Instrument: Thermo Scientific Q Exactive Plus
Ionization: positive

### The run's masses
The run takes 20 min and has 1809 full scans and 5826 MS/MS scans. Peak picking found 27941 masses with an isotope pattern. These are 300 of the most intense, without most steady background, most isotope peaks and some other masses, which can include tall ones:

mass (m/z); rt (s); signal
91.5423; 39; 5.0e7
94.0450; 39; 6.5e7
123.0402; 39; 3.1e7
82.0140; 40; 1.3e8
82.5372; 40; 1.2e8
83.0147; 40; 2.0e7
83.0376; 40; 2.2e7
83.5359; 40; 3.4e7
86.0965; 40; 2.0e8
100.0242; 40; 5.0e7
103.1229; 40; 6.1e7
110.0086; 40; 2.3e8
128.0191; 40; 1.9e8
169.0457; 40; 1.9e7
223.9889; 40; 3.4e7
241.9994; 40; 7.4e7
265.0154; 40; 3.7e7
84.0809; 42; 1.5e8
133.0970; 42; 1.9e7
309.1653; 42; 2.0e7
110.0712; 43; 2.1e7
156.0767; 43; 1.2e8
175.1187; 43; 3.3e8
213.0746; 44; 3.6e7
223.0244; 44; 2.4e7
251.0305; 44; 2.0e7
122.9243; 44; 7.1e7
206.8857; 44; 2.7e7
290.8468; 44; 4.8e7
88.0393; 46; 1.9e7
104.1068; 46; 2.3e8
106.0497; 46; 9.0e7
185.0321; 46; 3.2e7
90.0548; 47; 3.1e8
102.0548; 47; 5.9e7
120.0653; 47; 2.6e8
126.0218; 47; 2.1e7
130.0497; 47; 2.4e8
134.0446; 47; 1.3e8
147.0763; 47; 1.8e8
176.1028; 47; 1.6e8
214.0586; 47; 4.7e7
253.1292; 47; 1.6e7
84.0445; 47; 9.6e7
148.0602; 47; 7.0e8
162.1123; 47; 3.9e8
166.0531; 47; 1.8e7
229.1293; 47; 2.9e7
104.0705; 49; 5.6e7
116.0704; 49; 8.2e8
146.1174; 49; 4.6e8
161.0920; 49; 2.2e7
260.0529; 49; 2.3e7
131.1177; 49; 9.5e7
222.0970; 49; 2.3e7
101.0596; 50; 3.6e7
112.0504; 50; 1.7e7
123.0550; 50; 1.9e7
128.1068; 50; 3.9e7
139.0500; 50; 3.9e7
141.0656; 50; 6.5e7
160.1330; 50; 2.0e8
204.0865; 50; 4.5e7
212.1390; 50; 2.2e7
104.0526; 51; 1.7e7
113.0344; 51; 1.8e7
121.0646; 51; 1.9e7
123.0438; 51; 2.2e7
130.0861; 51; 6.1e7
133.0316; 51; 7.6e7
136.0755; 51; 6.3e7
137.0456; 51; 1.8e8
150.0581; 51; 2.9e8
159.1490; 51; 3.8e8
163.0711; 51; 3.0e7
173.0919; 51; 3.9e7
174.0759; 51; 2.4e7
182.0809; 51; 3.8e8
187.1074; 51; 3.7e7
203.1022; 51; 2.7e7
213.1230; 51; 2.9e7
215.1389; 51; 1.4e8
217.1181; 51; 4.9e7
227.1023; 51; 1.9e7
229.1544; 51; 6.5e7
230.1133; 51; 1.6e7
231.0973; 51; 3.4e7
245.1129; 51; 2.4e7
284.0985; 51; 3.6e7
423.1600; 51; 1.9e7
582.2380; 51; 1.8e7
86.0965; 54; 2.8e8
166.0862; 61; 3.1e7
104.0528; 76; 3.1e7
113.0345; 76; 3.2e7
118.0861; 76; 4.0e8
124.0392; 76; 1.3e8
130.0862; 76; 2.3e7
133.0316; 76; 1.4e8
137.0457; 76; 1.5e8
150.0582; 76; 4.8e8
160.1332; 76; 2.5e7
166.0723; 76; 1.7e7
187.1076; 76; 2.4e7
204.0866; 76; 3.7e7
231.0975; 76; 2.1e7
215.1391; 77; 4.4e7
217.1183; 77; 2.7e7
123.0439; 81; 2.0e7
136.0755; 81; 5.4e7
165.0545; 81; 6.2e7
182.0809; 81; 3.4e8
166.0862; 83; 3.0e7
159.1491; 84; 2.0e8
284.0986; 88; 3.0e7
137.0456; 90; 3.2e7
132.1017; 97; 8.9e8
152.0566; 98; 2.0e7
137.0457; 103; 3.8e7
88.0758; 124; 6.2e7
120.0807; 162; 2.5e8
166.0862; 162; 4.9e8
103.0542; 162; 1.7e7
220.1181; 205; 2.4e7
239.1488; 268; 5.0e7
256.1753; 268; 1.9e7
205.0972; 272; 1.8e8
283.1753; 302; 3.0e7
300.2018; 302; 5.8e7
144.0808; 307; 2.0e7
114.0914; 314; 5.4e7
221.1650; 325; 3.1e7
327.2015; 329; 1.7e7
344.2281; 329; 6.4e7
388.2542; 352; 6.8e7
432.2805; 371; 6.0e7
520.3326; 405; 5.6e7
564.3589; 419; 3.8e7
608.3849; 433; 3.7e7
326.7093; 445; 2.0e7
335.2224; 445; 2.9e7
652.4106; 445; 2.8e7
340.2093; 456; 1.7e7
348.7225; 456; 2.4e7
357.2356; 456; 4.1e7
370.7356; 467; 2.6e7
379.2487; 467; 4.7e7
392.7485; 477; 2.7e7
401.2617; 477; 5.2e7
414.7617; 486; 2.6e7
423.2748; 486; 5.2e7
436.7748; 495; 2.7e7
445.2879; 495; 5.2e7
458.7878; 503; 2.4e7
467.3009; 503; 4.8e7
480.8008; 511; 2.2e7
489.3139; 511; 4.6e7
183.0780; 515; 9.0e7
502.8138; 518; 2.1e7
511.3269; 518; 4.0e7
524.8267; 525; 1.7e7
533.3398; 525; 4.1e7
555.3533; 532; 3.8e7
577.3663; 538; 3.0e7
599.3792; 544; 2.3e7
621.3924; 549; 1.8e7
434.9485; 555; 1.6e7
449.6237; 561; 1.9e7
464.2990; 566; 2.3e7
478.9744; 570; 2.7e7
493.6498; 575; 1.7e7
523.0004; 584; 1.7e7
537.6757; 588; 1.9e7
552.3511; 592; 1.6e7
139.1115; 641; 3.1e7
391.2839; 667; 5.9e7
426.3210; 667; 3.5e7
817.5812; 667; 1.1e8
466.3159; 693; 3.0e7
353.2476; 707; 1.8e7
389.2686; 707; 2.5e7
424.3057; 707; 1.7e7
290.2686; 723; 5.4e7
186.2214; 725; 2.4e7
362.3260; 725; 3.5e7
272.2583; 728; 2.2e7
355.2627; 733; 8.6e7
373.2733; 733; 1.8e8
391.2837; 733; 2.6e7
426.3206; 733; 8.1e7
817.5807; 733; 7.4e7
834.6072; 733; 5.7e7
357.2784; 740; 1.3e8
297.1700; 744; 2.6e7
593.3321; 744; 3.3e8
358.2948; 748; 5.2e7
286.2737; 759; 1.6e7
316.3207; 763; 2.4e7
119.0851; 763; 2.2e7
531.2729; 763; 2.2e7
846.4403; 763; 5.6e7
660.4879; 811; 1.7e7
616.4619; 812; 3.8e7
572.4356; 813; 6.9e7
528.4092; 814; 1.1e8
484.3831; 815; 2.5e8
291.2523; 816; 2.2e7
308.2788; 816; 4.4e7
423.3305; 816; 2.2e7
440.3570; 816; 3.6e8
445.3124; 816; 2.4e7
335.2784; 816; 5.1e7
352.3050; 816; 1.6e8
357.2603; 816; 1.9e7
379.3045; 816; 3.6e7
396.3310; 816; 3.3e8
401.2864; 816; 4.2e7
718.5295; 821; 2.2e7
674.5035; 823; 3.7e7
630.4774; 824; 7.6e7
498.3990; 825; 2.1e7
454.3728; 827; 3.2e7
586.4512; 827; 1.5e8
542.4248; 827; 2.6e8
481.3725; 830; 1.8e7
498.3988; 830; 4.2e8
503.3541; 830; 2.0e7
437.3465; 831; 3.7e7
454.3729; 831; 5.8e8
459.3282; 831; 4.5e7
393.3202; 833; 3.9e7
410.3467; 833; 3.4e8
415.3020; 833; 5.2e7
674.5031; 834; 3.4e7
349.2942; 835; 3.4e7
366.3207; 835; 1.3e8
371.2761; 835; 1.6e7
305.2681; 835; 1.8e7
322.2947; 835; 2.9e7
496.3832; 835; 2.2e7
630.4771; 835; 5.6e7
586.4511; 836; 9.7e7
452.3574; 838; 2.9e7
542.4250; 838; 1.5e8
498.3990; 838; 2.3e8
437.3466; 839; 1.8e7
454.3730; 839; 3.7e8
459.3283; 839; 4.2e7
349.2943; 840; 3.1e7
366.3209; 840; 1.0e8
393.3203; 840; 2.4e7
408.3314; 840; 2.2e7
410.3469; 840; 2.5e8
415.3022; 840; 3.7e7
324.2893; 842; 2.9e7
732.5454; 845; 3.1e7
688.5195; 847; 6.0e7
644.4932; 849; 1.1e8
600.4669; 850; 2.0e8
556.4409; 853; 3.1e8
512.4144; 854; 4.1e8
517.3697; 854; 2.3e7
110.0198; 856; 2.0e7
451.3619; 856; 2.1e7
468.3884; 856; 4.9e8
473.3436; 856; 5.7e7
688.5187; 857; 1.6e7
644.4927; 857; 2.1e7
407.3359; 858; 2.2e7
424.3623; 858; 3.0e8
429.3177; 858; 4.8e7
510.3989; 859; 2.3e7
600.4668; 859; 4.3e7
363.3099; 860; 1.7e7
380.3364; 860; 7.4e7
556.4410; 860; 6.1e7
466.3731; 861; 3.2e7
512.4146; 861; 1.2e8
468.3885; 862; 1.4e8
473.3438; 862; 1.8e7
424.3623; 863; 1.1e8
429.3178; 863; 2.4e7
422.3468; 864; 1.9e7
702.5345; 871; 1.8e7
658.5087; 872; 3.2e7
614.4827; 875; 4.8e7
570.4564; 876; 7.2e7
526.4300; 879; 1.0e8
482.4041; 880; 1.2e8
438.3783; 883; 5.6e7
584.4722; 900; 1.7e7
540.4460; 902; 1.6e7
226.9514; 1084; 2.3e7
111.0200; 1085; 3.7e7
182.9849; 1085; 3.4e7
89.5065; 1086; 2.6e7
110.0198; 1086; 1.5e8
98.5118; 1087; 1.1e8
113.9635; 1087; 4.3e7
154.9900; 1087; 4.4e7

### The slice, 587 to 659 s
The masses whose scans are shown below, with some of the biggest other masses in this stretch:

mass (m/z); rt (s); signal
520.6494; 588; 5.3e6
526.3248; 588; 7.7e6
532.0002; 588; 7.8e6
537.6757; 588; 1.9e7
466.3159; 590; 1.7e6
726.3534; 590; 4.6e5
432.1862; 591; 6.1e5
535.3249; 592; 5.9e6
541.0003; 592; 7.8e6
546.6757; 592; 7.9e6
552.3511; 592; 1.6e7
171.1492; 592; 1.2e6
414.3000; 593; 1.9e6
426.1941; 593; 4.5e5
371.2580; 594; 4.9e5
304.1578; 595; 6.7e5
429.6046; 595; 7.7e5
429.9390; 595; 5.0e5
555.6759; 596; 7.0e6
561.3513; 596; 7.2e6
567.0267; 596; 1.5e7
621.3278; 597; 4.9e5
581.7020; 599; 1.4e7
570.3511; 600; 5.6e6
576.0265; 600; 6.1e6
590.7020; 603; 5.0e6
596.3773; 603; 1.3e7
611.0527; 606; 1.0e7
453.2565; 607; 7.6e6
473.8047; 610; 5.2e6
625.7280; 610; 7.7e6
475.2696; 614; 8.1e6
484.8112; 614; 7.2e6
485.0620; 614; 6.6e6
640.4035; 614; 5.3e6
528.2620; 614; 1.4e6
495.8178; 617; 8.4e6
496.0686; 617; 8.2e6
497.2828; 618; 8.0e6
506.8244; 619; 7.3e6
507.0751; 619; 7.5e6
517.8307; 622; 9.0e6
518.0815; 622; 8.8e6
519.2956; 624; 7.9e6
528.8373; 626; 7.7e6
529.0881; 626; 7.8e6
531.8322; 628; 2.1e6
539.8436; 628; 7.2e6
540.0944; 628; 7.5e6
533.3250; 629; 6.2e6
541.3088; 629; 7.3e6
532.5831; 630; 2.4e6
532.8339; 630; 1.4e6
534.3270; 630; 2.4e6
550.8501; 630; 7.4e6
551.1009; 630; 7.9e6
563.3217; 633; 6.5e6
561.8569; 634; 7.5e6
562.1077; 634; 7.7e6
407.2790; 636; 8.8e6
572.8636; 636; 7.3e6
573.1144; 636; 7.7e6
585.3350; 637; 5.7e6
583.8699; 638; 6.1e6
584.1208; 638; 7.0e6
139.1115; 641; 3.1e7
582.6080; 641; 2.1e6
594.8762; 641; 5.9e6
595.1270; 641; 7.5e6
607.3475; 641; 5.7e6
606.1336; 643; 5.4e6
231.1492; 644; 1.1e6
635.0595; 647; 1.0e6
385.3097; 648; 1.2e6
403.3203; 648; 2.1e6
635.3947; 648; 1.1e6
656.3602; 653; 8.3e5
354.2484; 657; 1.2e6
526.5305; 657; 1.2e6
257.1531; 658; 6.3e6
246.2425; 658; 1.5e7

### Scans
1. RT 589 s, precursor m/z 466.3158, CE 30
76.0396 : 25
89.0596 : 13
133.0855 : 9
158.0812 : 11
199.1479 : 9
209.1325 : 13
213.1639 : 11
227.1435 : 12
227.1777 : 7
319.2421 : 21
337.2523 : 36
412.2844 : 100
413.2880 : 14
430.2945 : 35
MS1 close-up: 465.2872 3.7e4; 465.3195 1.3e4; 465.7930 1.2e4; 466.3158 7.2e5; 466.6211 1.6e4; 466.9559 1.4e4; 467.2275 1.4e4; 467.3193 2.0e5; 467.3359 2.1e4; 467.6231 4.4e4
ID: glycocholic acid, C26H43NO6, [M+H]+, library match (level 2). SMILES CC(CCC(=O)NCC(=O)O)C1CCC2C3C(O)CC4CC(O)CCC4(C)C3CC(O)C12C. Compound class: Lipids and lipid-like molecules > Steroids and steroid derivatives.
Annotated peaks: 76.0396 C2H6NO2+ | 158.0812 C7H12NO3+ (piece *C(C)CCC(=O)NCC(=O)O) | 199.1479 C15H19+ | 209.1325 C16H17+ | 213.1639 C16H21+ | 227.1435 C16H19O+ | 319.2421 C24H31+ | 337.2523 C24H33O+ | 412.2844 C26H38NO3+ (loss of 3 H2O) | 430.2945 C26H40NO4+ (loss of 2 H2O)

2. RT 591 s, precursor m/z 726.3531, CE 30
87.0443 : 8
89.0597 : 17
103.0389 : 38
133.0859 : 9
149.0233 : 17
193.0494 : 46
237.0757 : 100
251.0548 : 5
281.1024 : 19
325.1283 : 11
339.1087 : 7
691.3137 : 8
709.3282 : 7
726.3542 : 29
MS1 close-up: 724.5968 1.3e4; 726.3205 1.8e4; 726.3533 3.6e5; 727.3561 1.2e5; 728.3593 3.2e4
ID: C32H56NO17+; most likely C32H52O17 as [M+NH4]+. No structure assigned. Class: Benzene and substituted derivatives.
Annotated peaks: 87.0443 C4H7O2+ | 89.0597 C4H9O2+ | 103.0389 C4H7O3+ | 149.0233 C8H5O3+ | 193.0494 C10H9O4+ | 237.0757 C12H13O5+ | 251.0548 C12H11O6+ | 281.1024 C14H17O6+ | 325.1283 C16H21O7+ | 339.1087 C16H19O8+ | 709.3282 C32H53O17+ (loss of NH3) | 726.3542 C32H56NO17+ precursor

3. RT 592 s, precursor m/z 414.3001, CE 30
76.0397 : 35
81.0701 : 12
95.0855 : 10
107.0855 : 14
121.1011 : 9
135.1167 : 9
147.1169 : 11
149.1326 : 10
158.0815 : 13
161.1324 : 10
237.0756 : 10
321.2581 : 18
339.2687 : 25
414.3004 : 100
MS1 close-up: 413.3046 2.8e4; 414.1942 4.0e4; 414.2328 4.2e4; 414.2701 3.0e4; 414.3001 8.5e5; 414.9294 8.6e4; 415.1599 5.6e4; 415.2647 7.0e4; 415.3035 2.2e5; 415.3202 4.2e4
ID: [M+H-2H2O]+, C26H43NO5, CC(CCC(=O)NCC(=O)O)C1CCC2C3C(O)CC4CC(O)CCC4(C)C3CCC12C, Glycoursodeoxycholic acid [level 2] No standard was run, so an isomer is possible. Class: Lipids and lipid-like molecules / Steroids and steroid derivatives.
Annotated peaks: 76.0397 C2H6NO2+ | 81.0701 C6H9+ | 95.0855 C7H11+ | 107.0855 C8H11+ | 121.1011 C9H13+ | 135.1167 C10H15+ | 147.1169 C11H15+ | 149.1326 C11H17+ | 158.0815 C7H12NO3+ (piece *C(C)CCC(=O)NCC(=O)O) | 161.1324 C12H17+ | 321.2581 C24H33+ (loss of C2H7NO3) | 339.2687 C24H35O+ (loss of C2H5NO2) | 414.3004 C26H40NO3+ precursor

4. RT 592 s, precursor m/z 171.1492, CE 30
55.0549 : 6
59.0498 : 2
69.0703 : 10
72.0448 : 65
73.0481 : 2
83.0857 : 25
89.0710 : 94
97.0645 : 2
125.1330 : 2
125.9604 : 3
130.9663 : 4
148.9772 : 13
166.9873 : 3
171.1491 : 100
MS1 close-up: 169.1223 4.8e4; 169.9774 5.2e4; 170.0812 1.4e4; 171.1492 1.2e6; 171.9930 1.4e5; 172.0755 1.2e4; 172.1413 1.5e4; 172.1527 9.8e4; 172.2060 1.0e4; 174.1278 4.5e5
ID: C9H19N2O+; most likely C9H18N2O as [M+H]+. No structure assigned.
Annotated peaks: 55.0549 C4H7+ (loss of C5H12N2O) | 69.0703 C5H9+ (loss of C4H10N2O) | 72.0448 C3H6NO+ (loss of C6H13N) | 83.0857 C6H11+ (loss of C3H8N2O) | 89.0710 C3H9N2O+ (loss of C6H10) | 171.1491 C9H19N2O+ precursor
Structure candidates for C9H18N2O [M+H]+, most likely first: 3-Cyclohexyl-1,1-dimethylurea, CN(C)C(=O)NC1CCCCC1 (0.28) | not listed (0.72)

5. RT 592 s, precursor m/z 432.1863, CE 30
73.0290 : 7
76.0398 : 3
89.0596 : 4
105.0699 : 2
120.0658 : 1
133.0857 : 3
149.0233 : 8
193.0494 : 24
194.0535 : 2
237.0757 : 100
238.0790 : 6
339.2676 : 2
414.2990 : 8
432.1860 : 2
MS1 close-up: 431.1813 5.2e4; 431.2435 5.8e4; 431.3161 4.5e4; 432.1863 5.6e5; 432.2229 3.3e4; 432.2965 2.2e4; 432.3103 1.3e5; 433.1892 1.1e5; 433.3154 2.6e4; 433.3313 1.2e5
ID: C19H30NO10+; most likely C19H26O10 as [M+NH4]+. No structure assigned. Class: Benzene and substituted derivatives.
Annotated peaks: 73.0290 C3H5O2+ | 149.0233 C8H5O3+ | 193.0494 C10H9O4+ | 237.0757 C12H13O5+ (loss of C7H17NO5) | 432.1860 C19H30NO10+ precursor

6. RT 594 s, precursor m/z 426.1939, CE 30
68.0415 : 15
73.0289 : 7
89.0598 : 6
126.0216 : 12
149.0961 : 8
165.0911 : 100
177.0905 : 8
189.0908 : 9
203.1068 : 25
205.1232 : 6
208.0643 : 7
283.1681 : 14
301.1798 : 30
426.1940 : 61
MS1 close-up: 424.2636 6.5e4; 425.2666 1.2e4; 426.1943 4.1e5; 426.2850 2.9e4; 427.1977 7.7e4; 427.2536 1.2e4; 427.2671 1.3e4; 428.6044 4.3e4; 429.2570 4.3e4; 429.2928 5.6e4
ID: C21H32NO6S+; most likely C21H31NO6S as [M+H]+. No structure assigned.
Annotated peaks: 73.0289 C3H5O2+ | 126.0216 C2H8NO3S+ | 149.0961 C10H13O+ | 165.0911 C10H13O2+ | 177.0905 C11H13O2+ | 189.0908 C12H13O2+ | 203.1068 C13H15O2+ | 205.1232 C13H17O2+ | 208.0643 C7H14NO4S+ | 283.1681 C19H23O2+ | 301.1798 C19H25O3+ (loss of C2H7NO3S) | 426.1940 C21H32NO6S+ precursor

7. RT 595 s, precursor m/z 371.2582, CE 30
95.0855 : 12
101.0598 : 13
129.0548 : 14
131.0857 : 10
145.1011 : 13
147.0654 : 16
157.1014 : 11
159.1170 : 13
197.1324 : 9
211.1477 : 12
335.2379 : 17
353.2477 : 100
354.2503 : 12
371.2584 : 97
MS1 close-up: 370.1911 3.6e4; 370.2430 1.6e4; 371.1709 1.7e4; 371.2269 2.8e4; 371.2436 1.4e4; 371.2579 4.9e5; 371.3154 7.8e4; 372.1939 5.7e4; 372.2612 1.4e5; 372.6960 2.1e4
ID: Ion formula C24H35O3+; adduct and structure open. Class: Steroids and steroid derivatives.
Annotated peaks: 95.0855 C7H11+ | 101.0598 C5H9O2+ | 129.0548 C6H9O3+ | 131.0857 C10H11+ | 145.1011 C11H13+ | 157.1014 C12H13+ | 159.1170 C12H15+ | 197.1324 C15H17+ (loss of C9H18O3) | 211.1477 C16H19+ (loss of C8H16O3) | 335.2379 C24H31O+ (loss of 2 H2O) | 353.2477 C24H33O2+ (loss of H2O) | 371.2584 C24H35O3+ precursor

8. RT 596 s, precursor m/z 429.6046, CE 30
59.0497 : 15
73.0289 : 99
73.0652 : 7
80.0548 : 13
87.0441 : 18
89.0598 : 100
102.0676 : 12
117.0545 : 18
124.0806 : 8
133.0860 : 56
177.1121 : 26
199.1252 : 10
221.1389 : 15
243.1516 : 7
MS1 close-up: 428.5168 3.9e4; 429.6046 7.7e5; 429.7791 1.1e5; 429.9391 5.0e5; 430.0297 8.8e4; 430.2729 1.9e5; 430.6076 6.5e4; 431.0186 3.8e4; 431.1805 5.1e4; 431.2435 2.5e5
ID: Low-mass fragments fit 117.0545 C5H9O3+, 89.0598 C4H9O2+, 87.0441 C4H7O2+, 73.0652 C4H9O+, 73.0289 C3H5O2+, 59.0497 C3H7O+. Often a marker: 89.0598 (polyethylene glycol unit); isomers are possible. The spectrum may be mixed.

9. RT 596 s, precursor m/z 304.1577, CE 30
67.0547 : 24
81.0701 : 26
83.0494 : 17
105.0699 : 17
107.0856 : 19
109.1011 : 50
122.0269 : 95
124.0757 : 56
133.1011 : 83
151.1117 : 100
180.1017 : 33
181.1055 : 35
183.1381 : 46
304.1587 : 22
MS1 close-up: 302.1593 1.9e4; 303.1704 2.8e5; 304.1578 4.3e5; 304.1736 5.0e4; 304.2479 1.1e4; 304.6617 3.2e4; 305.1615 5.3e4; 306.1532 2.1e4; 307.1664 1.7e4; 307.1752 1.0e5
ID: C14H26NO4S+; most likely C14H25NO4S as [M+H]+. No structure assigned. Class: Carboxylic acids and derivatives.
Annotated peaks: 67.0547 C5H7+ | 81.0701 C6H9+ | 83.0494 C5H7O+ | 105.0699 C8H9+ | 107.0856 C8H11+ (loss of C6H15NO4S) | 109.1011 C8H13+ (loss of C6H13NO4S) | 122.0269 C3H8NO2S+ (loss of C11H18O2) | 124.0757 C7H10NO+ (loss of C7H16O3S) | 151.1117 C10H15O+ (loss of C4H11NO3S) | 180.1017 C10H14NO2+ | 181.1055 C11H17S+ (loss of C3H9NO4) | 183.1381 C11H19O2+ (loss of C3H7NO2S) | 304.1587 C14H26NO4S+ precursor

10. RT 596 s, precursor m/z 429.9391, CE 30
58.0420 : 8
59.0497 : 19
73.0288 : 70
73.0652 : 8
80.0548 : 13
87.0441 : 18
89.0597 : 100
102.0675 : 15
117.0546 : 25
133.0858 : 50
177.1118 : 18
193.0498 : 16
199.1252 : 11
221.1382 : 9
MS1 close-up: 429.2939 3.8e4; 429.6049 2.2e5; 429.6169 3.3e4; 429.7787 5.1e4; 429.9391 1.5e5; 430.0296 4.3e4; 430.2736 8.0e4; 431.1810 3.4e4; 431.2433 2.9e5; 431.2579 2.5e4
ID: Low-mass fragments fit 117.0546 C5H9O3+, 89.0597 C4H9O2+, 87.0441 C4H7O2+, 73.0652 C4H9O+, 73.0288 C3H5O2+, 59.0497 C3H7O+. Often a marker: 89.0597 (polyethylene glycol unit); isomers are possible. The spectrum may be mixed.

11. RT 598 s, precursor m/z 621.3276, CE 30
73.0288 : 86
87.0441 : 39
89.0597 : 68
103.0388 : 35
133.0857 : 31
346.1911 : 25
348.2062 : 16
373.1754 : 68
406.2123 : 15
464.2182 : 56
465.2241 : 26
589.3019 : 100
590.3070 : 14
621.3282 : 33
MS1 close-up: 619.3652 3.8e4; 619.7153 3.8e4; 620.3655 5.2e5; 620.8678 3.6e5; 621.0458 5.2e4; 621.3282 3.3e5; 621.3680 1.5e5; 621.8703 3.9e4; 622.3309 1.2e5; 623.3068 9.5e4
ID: C34H45N4O7+; most likely C34H44N4O7 as [M+H]+. No structure assigned. Class: Tetrapyrroles and derivatives. The spectrum may be mixed.
Annotated peaks: 73.0288 C3H5O2+ | 87.0441 C4H7O2+ | 103.0388 C4H7O3+ | 346.1911 C22H24N3O+ | 348.2062 C22H26N3O+ | 373.1754 C20H25N2O5+ | 406.2123 C24H28N3O3+ | 464.2182 C26H30N3O5+ (loss of C8H15NO2) | 589.3019 C33H41N4O6+ (loss of CH4O) | 621.3282 C34H45N4O7+ precursor

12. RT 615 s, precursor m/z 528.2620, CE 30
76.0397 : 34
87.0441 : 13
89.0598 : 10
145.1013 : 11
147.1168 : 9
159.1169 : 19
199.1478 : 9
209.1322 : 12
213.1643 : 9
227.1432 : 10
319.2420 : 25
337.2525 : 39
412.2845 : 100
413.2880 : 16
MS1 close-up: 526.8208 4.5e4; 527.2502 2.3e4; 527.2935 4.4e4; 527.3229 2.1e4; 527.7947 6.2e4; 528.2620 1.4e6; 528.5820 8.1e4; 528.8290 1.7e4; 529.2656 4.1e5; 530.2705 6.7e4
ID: Ion formula probably C26H42NO8S+. Another ion of the same compound would help confirm this.
Annotated peaks: 76.0397 C2H6NO2+ | 87.0441 C4H7O2+ | 89.0598 C4H9O2+ | 145.1013 C11H13+ | 147.1168 C11H15+ | 159.1169 C12H15+ | 199.1478 C15H19+ | 209.1322 C16H17+ | 213.1643 C16H21+ | 227.1432 C16H19O+ | 319.2420 C24H31+ | 337.2525 C24H33O+

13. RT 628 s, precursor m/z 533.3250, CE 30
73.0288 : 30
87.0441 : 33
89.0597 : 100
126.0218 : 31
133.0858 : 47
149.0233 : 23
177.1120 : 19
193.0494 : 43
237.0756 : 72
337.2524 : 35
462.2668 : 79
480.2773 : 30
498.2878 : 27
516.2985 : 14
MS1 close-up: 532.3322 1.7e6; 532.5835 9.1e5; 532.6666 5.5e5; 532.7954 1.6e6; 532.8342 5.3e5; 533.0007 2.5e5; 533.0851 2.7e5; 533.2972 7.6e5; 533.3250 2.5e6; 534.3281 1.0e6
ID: [M+NH4]+ of C26H45NO7S; probably Taurocholic acid, CC(CCC(=O)NCCS(=O)(=O)O)C1CCC2C3C(O)CC4CC(O)CCC4(C)C3CC(O)C12C or a near isomer. Class: Steroids and steroid derivatives. The spectrum may be mixed.
Annotated peaks: 73.0288 C3H5O2+ | 87.0441 C4H7O2+ | 126.0218 C2H8NO3S+ | 149.0233 C8H5O3+ | 193.0494 C10H9O4+ | 237.0756 C12H13O5+ | 462.2668 C26H40NO4S+ | 480.2773 C26H42NO5S+ (loss of 2 H2O + NH3) | 498.2878 C26H44NO6S+ (loss of H2O + NH3) | 516.2985 C26H46NO7S+ (loss of NH3)
Structure candidates for C26H45NO7S [M+NH4]+, most likely first: Taurocholic acid, CC(CCC(=O)NCCS(=O)(=O)O)C1CCC2C3C(O)CC4CC(O)CCC4(C)C3CC(O)C12C (0.19) | CC(CCC(=O)NCCS(=O)(=O)O)C1CCC2C3(O)CCC4CC(O)CCC4(C)C3CC(O)C12C (0.07) | not listed (0.74)

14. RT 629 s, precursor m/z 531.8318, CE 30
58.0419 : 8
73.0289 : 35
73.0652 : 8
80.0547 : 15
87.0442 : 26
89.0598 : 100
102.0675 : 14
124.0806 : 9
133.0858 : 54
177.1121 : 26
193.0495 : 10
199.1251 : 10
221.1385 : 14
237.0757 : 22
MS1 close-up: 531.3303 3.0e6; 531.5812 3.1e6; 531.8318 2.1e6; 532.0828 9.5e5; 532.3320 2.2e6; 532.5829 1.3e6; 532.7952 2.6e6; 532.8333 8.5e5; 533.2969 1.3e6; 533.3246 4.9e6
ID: Low-mass fragments fit 89.0598 C4H9O2+, 87.0442 C4H7O2+, 73.0652 C4H9O+, 73.0289 C3H5O2+. Often a marker: 89.0598 (polyethylene glycol unit); isomers are possible. The spectrum may be mixed.

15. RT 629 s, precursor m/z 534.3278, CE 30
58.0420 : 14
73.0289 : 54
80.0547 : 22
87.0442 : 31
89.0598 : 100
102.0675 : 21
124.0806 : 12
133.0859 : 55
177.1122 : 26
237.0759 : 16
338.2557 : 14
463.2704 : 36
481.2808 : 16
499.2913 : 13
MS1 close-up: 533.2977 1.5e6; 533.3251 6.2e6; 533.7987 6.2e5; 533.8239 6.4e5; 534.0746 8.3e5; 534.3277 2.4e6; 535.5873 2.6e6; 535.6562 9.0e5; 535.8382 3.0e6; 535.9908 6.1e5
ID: Tentatively Taurocholic acid, CC(CCC(=O)NCCS(=O)(=O)O)C1CCC2C3C(O)CC4CC(O)CCC4(C)C3CC(O)C12C or a related isomer (C26H45NO7S, [M+NH4]+). What was isolated is the M+1 isotope of that ion. The spectrum may be mixed.

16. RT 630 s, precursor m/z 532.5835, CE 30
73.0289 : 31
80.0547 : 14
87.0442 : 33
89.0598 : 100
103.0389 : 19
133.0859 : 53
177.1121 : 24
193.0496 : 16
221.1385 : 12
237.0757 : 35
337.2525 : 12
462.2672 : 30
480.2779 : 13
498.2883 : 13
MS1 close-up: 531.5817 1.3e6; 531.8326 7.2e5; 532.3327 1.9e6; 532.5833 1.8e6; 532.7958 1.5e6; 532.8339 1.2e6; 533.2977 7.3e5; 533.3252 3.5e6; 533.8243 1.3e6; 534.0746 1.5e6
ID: Low-mass fragments fit 103.0389 C4H7O3+, 89.0598 C4H9O2+, 87.0442 C4H7O2+, 73.0289 C3H5O2+. Often a marker: 89.0598 (polyethylene glycol unit); isomers are possible. The spectrum may be mixed.

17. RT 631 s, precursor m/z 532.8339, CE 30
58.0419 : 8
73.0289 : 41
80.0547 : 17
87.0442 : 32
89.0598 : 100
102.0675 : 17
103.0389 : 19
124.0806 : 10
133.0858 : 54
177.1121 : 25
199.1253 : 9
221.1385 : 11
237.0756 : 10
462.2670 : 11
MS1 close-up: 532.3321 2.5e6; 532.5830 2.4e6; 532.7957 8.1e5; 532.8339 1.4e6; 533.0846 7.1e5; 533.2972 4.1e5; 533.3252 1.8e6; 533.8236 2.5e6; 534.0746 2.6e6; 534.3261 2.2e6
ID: Low-mass fragments fit 103.0389 C4H7O3+, 89.0598 C4H9O2+, 87.0442 C4H7O2+, 73.0289 C3H5O2+. Often a marker: 89.0598 (polyethylene glycol unit); isomers are possible. The spectrum may be mixed.

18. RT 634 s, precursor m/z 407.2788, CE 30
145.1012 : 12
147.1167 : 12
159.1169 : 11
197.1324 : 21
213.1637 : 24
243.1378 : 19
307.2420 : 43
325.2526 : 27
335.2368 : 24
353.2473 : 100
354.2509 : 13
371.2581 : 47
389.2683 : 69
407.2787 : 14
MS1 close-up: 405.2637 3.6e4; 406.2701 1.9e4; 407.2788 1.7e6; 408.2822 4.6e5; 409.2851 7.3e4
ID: Level 2: 3-alpha-7-beta-12-keto | C24H38O5 | [M+H]+ | CC(CCC(=O)O)C1CCC2C3C(O)CC4CC(O)CCC4(C)C3CC(=O)C12C. Belongs to Steroids and steroid derivatives.
Annotated peaks: 145.1012 C11H13+ | 147.1167 C11H15+ | 159.1169 C12H15+ | 197.1324 C15H17+ | 213.1637 C16H21+ (loss of C8H18O5) | 307.2420 C23H31+ | 325.2526 C23H33O+ | 335.2368 C24H31O+ | 353.2473 C24H33O2+ (loss of 3 H2O) | 371.2581 C24H35O3+ (loss of 2 H2O) | 389.2683 C24H37O4+ (loss of H2O) | 407.2787 C24H39O5+ precursor

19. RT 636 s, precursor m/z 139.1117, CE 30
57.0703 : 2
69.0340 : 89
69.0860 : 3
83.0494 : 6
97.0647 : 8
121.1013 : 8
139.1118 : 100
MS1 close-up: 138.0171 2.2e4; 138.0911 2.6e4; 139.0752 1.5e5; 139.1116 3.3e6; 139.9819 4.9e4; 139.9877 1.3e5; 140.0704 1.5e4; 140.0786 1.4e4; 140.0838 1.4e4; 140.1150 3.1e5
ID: Ion formula C9H15O+; adduct and structure open.
Annotated peaks: 69.0340 C4H5O+ (loss of C5H10) | 83.0494 C5H7O+ (loss of C4H8) | 97.0647 C6H9O+ (loss of C3H6) | 121.1013 C9H13+ (loss of H2O) | 139.1118 C9H15O+ precursor

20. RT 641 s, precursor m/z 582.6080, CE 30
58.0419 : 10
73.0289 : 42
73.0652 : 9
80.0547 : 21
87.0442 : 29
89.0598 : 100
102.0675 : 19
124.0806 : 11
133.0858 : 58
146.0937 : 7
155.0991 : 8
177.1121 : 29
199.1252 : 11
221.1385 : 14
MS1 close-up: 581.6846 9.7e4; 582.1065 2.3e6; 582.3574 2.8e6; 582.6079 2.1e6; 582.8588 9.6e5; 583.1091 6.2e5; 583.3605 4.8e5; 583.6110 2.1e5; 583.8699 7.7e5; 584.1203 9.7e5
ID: Low-mass fragments fit 89.0598 C4H9O2+, 87.0442 C4H7O2+, 73.0652 C4H9O+, 73.0289 C3H5O2+. Often a marker: 89.0598 (polyethylene glycol unit); isomers are possible. The spectrum may be mixed.

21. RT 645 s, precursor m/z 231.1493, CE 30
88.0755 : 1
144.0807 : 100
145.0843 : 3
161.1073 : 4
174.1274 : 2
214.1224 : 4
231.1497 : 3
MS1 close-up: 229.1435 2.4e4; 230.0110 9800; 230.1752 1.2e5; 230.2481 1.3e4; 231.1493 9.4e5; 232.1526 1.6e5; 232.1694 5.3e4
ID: Tentatively tryptamine-C4:0, CCCC(=O)NCCc1c[nH]c2ccccc12 or a related isomer (C14H18N2O, [M+H]+). Class: Indoles and derivatives.
Annotated peaks: 144.0807 C10H10N+ (loss of C4H9NO) | 161.1073 C10H13N2+ (loss of C4H6O) | 231.1497 C14H19N2O+ precursor

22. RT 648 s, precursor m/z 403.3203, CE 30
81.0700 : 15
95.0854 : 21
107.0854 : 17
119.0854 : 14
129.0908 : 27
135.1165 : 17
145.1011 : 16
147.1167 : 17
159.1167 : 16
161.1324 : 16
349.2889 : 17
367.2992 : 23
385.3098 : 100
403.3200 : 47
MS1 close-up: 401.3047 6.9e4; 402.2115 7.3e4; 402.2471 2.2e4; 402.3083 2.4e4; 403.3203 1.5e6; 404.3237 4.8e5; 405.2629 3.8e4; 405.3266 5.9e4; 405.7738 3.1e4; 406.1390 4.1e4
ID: Ion formula C26H43O3+; adduct and structure open. Class: Steroids and steroid derivatives.
Annotated peaks: 81.0700 C6H9+ | 95.0854 C7H11+ | 107.0854 C8H11+ | 119.0854 C9H11+ | 129.0908 C7H13O2+ | 135.1165 C10H15+ | 145.1011 C11H13+ | 147.1167 C11H15+ | 159.1167 C12H15+ | 161.1324 C12H17+ | 349.2889 C26H37+ (loss of 3 H2O) | 367.2992 C26H39O+ (loss of 2 H2O) | 385.3098 C26H41O2+ (loss of H2O) | 403.3200 C26H43O3+ precursor

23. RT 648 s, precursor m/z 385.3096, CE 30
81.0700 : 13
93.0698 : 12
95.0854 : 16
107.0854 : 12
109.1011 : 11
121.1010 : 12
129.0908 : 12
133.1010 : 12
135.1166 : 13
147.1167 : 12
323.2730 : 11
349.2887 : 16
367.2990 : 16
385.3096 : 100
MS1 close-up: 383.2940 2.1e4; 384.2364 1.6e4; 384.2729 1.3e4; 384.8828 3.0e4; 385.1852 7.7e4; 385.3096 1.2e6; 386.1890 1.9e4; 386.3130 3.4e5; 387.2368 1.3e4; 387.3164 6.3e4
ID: Appears at about the same time as scan 22, whose fragments include this mass, so it may be a piece broken off in the ion source. Without that clue: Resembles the [M+H-H2O]+ spectrum of 24-oxocholesterol (LMST01010133) (CC(C)C(=O)CCC(C)C1CCC2C3CC=C4CC(O)CCC4(C)C3CCC12C, m/z 383.3308); the precursor differs by +O -CH2. Ion formula C26H41O2+. The scaffold is a hypothesis.
Annotated peaks: 81.0700 C6H9+ | 93.0698 C7H9+ | 95.0854 C7H11+ | 107.0854 C8H11+ | 109.1011 C8H13+ | 121.1010 C9H13+ | 129.0908 C7H13O2+ | 135.1166 C10H15+ | 147.1167 C11H15+ | 367.2990 C26H39O+ (loss of H2O) | 385.3096 C26H41O2+ precursor

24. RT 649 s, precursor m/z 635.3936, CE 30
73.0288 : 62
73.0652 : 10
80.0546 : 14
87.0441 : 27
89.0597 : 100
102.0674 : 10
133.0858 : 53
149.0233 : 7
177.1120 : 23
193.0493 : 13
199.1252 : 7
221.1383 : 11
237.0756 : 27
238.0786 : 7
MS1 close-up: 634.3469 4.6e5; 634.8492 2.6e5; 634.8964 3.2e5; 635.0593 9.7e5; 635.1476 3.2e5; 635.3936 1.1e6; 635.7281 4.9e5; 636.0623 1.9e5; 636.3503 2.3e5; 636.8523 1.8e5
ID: Ranked ion formulas (unconfirmed): C32H60O10P+ 0.34. Low-mass fragments fit 89.0597 C4H9O2+, 87.0441 C4H7O2+, 73.0652 C4H9O+, 73.0288 C3H5O2+. Often a marker: 89.0597 (polyethylene glycol unit); isomers are possible. The spectrum may be mixed.

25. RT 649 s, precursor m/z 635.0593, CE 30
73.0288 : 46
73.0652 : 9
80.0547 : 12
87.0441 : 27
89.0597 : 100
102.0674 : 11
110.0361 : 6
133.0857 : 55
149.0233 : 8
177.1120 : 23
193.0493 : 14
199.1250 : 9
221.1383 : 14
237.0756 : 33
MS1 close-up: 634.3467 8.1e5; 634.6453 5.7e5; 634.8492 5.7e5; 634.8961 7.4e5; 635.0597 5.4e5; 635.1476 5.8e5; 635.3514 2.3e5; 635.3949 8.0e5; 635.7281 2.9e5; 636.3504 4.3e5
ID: Ranked ion formulas (unconfirmed): C18H24N2O21P+ 0.25. Low-mass fragments fit 89.0597 C4H9O2+, 87.0441 C4H7O2+, 73.0652 C4H9O+, 73.0288 C3H5O2+. Often a marker: 89.0597 (polyethylene glycol unit); isomers are possible. The spectrum may be mixed.

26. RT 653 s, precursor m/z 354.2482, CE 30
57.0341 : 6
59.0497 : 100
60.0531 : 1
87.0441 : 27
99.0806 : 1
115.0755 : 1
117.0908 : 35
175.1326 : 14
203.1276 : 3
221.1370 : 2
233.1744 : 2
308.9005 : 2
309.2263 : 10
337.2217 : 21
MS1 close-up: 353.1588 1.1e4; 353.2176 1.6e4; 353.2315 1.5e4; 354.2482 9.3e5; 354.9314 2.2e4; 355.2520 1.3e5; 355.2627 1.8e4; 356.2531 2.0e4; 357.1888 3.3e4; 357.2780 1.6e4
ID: C16H36NO7+; most likely C16H32O7 as [M+NH4]+. No structure assigned.
Annotated peaks: 57.0341 C3H5O+ | 59.0497 C3H7O+ | 87.0441 C4H7O2+ | 117.0908 C6H13O2+ | 175.1326 C9H19O3+ (loss of C7H17NO4) | 309.2263 C15H33O6+ (loss of CH3NO) | 337.2217 C16H33O7+ (loss of NH3)
Structure candidates for C16H32O7 [M+NH4]+, most likely first: CC(O)COC(C)COC(C)COC(C)COC(C)COC=O (in silico) (0.11) | CC(COC(C)COC(C)COC(C)COC(C)CO)OC=O (in silico) (0.05) | not listed (0.84)

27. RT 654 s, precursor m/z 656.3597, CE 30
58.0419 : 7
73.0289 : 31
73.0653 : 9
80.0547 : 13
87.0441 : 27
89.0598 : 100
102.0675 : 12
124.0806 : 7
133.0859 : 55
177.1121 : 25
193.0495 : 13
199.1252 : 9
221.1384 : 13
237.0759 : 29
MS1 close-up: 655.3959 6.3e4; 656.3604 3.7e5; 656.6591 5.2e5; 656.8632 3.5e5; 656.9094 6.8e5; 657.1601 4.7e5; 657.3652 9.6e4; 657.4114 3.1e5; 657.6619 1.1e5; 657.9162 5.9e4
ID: Low-mass fragments fit 89.0598 C4H9O2+, 87.0441 C4H7O2+, 73.0653 C4H9O+, 73.0289 C3H5O2+. Often a marker: 89.0598 (polyethylene glycol unit); isomers are possible. The spectrum may be mixed.

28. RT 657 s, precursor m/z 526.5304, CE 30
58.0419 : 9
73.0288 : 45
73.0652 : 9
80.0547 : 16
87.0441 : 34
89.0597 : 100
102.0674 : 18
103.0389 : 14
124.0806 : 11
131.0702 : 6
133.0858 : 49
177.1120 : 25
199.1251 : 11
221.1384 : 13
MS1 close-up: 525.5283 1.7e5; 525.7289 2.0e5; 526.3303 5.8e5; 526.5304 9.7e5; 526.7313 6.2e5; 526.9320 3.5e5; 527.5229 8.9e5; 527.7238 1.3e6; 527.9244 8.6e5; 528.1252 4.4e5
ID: Low-mass fragments fit 131.0702 C6H11O3+, 103.0389 C4H7O3+, 89.0597 C4H9O2+, 87.0441 C4H7O2+, 73.0652 C4H9O+, 73.0288 C3H5O2+. Often a marker: 89.0597 (polyethylene glycol unit); isomers are possible. The spectrum may be mixed.

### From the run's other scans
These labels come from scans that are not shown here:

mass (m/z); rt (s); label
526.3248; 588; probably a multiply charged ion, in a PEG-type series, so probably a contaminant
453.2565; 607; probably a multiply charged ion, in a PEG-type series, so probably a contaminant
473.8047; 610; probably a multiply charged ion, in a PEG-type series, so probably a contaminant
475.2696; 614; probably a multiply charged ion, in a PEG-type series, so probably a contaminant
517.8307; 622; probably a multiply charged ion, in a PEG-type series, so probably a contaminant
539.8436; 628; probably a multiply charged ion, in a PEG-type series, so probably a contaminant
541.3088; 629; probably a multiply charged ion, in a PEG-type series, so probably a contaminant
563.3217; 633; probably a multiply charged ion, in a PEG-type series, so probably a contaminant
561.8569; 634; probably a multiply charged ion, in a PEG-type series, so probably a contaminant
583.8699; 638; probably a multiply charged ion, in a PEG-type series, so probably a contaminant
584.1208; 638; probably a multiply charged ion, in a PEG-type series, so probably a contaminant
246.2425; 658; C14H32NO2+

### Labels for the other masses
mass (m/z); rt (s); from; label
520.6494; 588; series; likely an ethoxylated polymer, one of a series with steps of C2H4O
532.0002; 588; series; likely an ethoxylated polymer, one of a series with steps of C2H4O
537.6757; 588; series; likely an ethoxylated polymer, one of a series with steps of C2H4O
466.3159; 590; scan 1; putatively glycocholic acid, C26H43NO6 [M+H]+
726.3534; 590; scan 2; probably C32H52O17 [M+NH4]+
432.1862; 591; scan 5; probably C19H26O10 [M+NH4]+
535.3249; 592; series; likely an ethoxylated polymer, one of a series with steps of C2H4O
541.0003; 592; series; likely an ethoxylated polymer, one of a series with steps of C2H4O
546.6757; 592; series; likely an ethoxylated polymer, one of a series with steps of C2H4O
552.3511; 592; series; likely an ethoxylated polymer, one of a series with steps of C2H4O
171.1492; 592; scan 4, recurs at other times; probably C9H18N2O [M+H]+ (perhaps background, or a peak's tail)
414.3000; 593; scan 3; putatively Glycoursodeoxycholic acid, C26H43NO5 [M+H-2H2O]+
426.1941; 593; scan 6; probably C21H31NO6S [M+H]+
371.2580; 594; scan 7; C24H35O3+
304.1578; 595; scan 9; probably C14H25NO4S [M+H]+
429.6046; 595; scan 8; unknown
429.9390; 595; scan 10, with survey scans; probably an isotope peak of 429.6046
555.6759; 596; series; likely an ethoxylated polymer, one of a series with steps of C2H4O
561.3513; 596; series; likely an ethoxylated polymer, one of a series with steps of C2H4O
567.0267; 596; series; likely an ethoxylated polymer, one of a series with steps of C2H4O
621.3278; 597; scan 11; probably C34H44N4O7 [M+H]+ (the spectrum may be mixed)
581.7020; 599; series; likely an ethoxylated polymer, one of a series with steps of C2H4O
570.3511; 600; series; likely an ethoxylated polymer, one of a series with steps of C2H4O
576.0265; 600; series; likely an ethoxylated polymer, one of a series with steps of C2H4O
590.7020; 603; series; likely an ethoxylated polymer, one of a series with steps of C2H4O
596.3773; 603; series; likely an ethoxylated polymer, one of a series with steps of C2H4O
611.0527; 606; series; likely an ethoxylated polymer, one of a series with steps of C2H4O
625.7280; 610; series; likely an ethoxylated polymer, one of a series with steps of C2H4O
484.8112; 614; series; likely an ethoxylated polymer, one of a series with steps of C2H4O
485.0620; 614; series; likely an ethoxylated polymer, one of a series with steps of C2H4O
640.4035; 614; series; likely an ethoxylated polymer, one of a series with steps of C2H4O
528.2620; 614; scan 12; tentatively C26H42NO8S+
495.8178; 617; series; likely an ethoxylated polymer, one of a series with steps of C2H4O
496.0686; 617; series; likely an ethoxylated polymer, one of a series with steps of C2H4O
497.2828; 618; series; likely an ethoxylated polymer, one of a series with steps of C2H4O
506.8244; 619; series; likely an ethoxylated polymer, one of a series with steps of C2H4O
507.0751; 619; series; likely an ethoxylated polymer, one of a series with steps of C2H4O
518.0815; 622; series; likely an ethoxylated polymer, one of a series with steps of C2H4O
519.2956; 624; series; likely an ethoxylated polymer, one of a series with steps of C2H4O
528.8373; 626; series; likely an ethoxylated polymer, one of a series with steps of C2H4O
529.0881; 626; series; likely an ethoxylated polymer, one of a series with steps of C2H4O
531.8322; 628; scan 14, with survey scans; probably an isotope peak of 531.3307
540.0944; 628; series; likely an ethoxylated polymer, one of a series with steps of C2H4O
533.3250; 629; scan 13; likely Taurocholic acid or an isomer, C26H45NO7S [M+NH4]+ (the spectrum may be mixed)
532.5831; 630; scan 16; unknown
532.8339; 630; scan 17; unknown
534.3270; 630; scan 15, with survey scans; probably an isotope peak of 533.3250
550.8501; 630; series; likely an ethoxylated polymer, one of a series with steps of C2H4O
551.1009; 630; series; likely an ethoxylated polymer, one of a series with steps of C2H4O
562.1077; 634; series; likely an ethoxylated polymer, one of a series with steps of C2H4O
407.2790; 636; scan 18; putatively 3-alpha-7-beta-12-keto, C24H38O5 [M+H]+
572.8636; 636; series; likely an ethoxylated polymer, one of a series with steps of C2H4O
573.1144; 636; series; likely an ethoxylated polymer, one of a series with steps of C2H4O
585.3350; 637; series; likely an ethoxylated polymer, one of a series with steps of C2H4O
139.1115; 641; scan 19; C9H15O+
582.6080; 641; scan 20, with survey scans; probably an isotope peak of 582.1066
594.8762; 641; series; likely an ethoxylated polymer, one of a series with steps of C2H4O
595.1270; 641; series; likely an ethoxylated polymer, one of a series with steps of C2H4O
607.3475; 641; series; likely an ethoxylated polymer, one of a series with steps of C2H4O
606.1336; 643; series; likely an ethoxylated polymer, one of a series with steps of C2H4O
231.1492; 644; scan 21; tentatively tryptamine-C4:0 or an isomer, C14H18N2O [M+H]+
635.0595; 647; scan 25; unknown
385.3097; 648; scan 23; C26H41O2+
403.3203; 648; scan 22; C26H43O3+
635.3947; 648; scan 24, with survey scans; probably an isotope peak of 635.0595
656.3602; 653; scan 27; unknown
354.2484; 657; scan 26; probably C16H32O7 [M+NH4]+
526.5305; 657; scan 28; unknown
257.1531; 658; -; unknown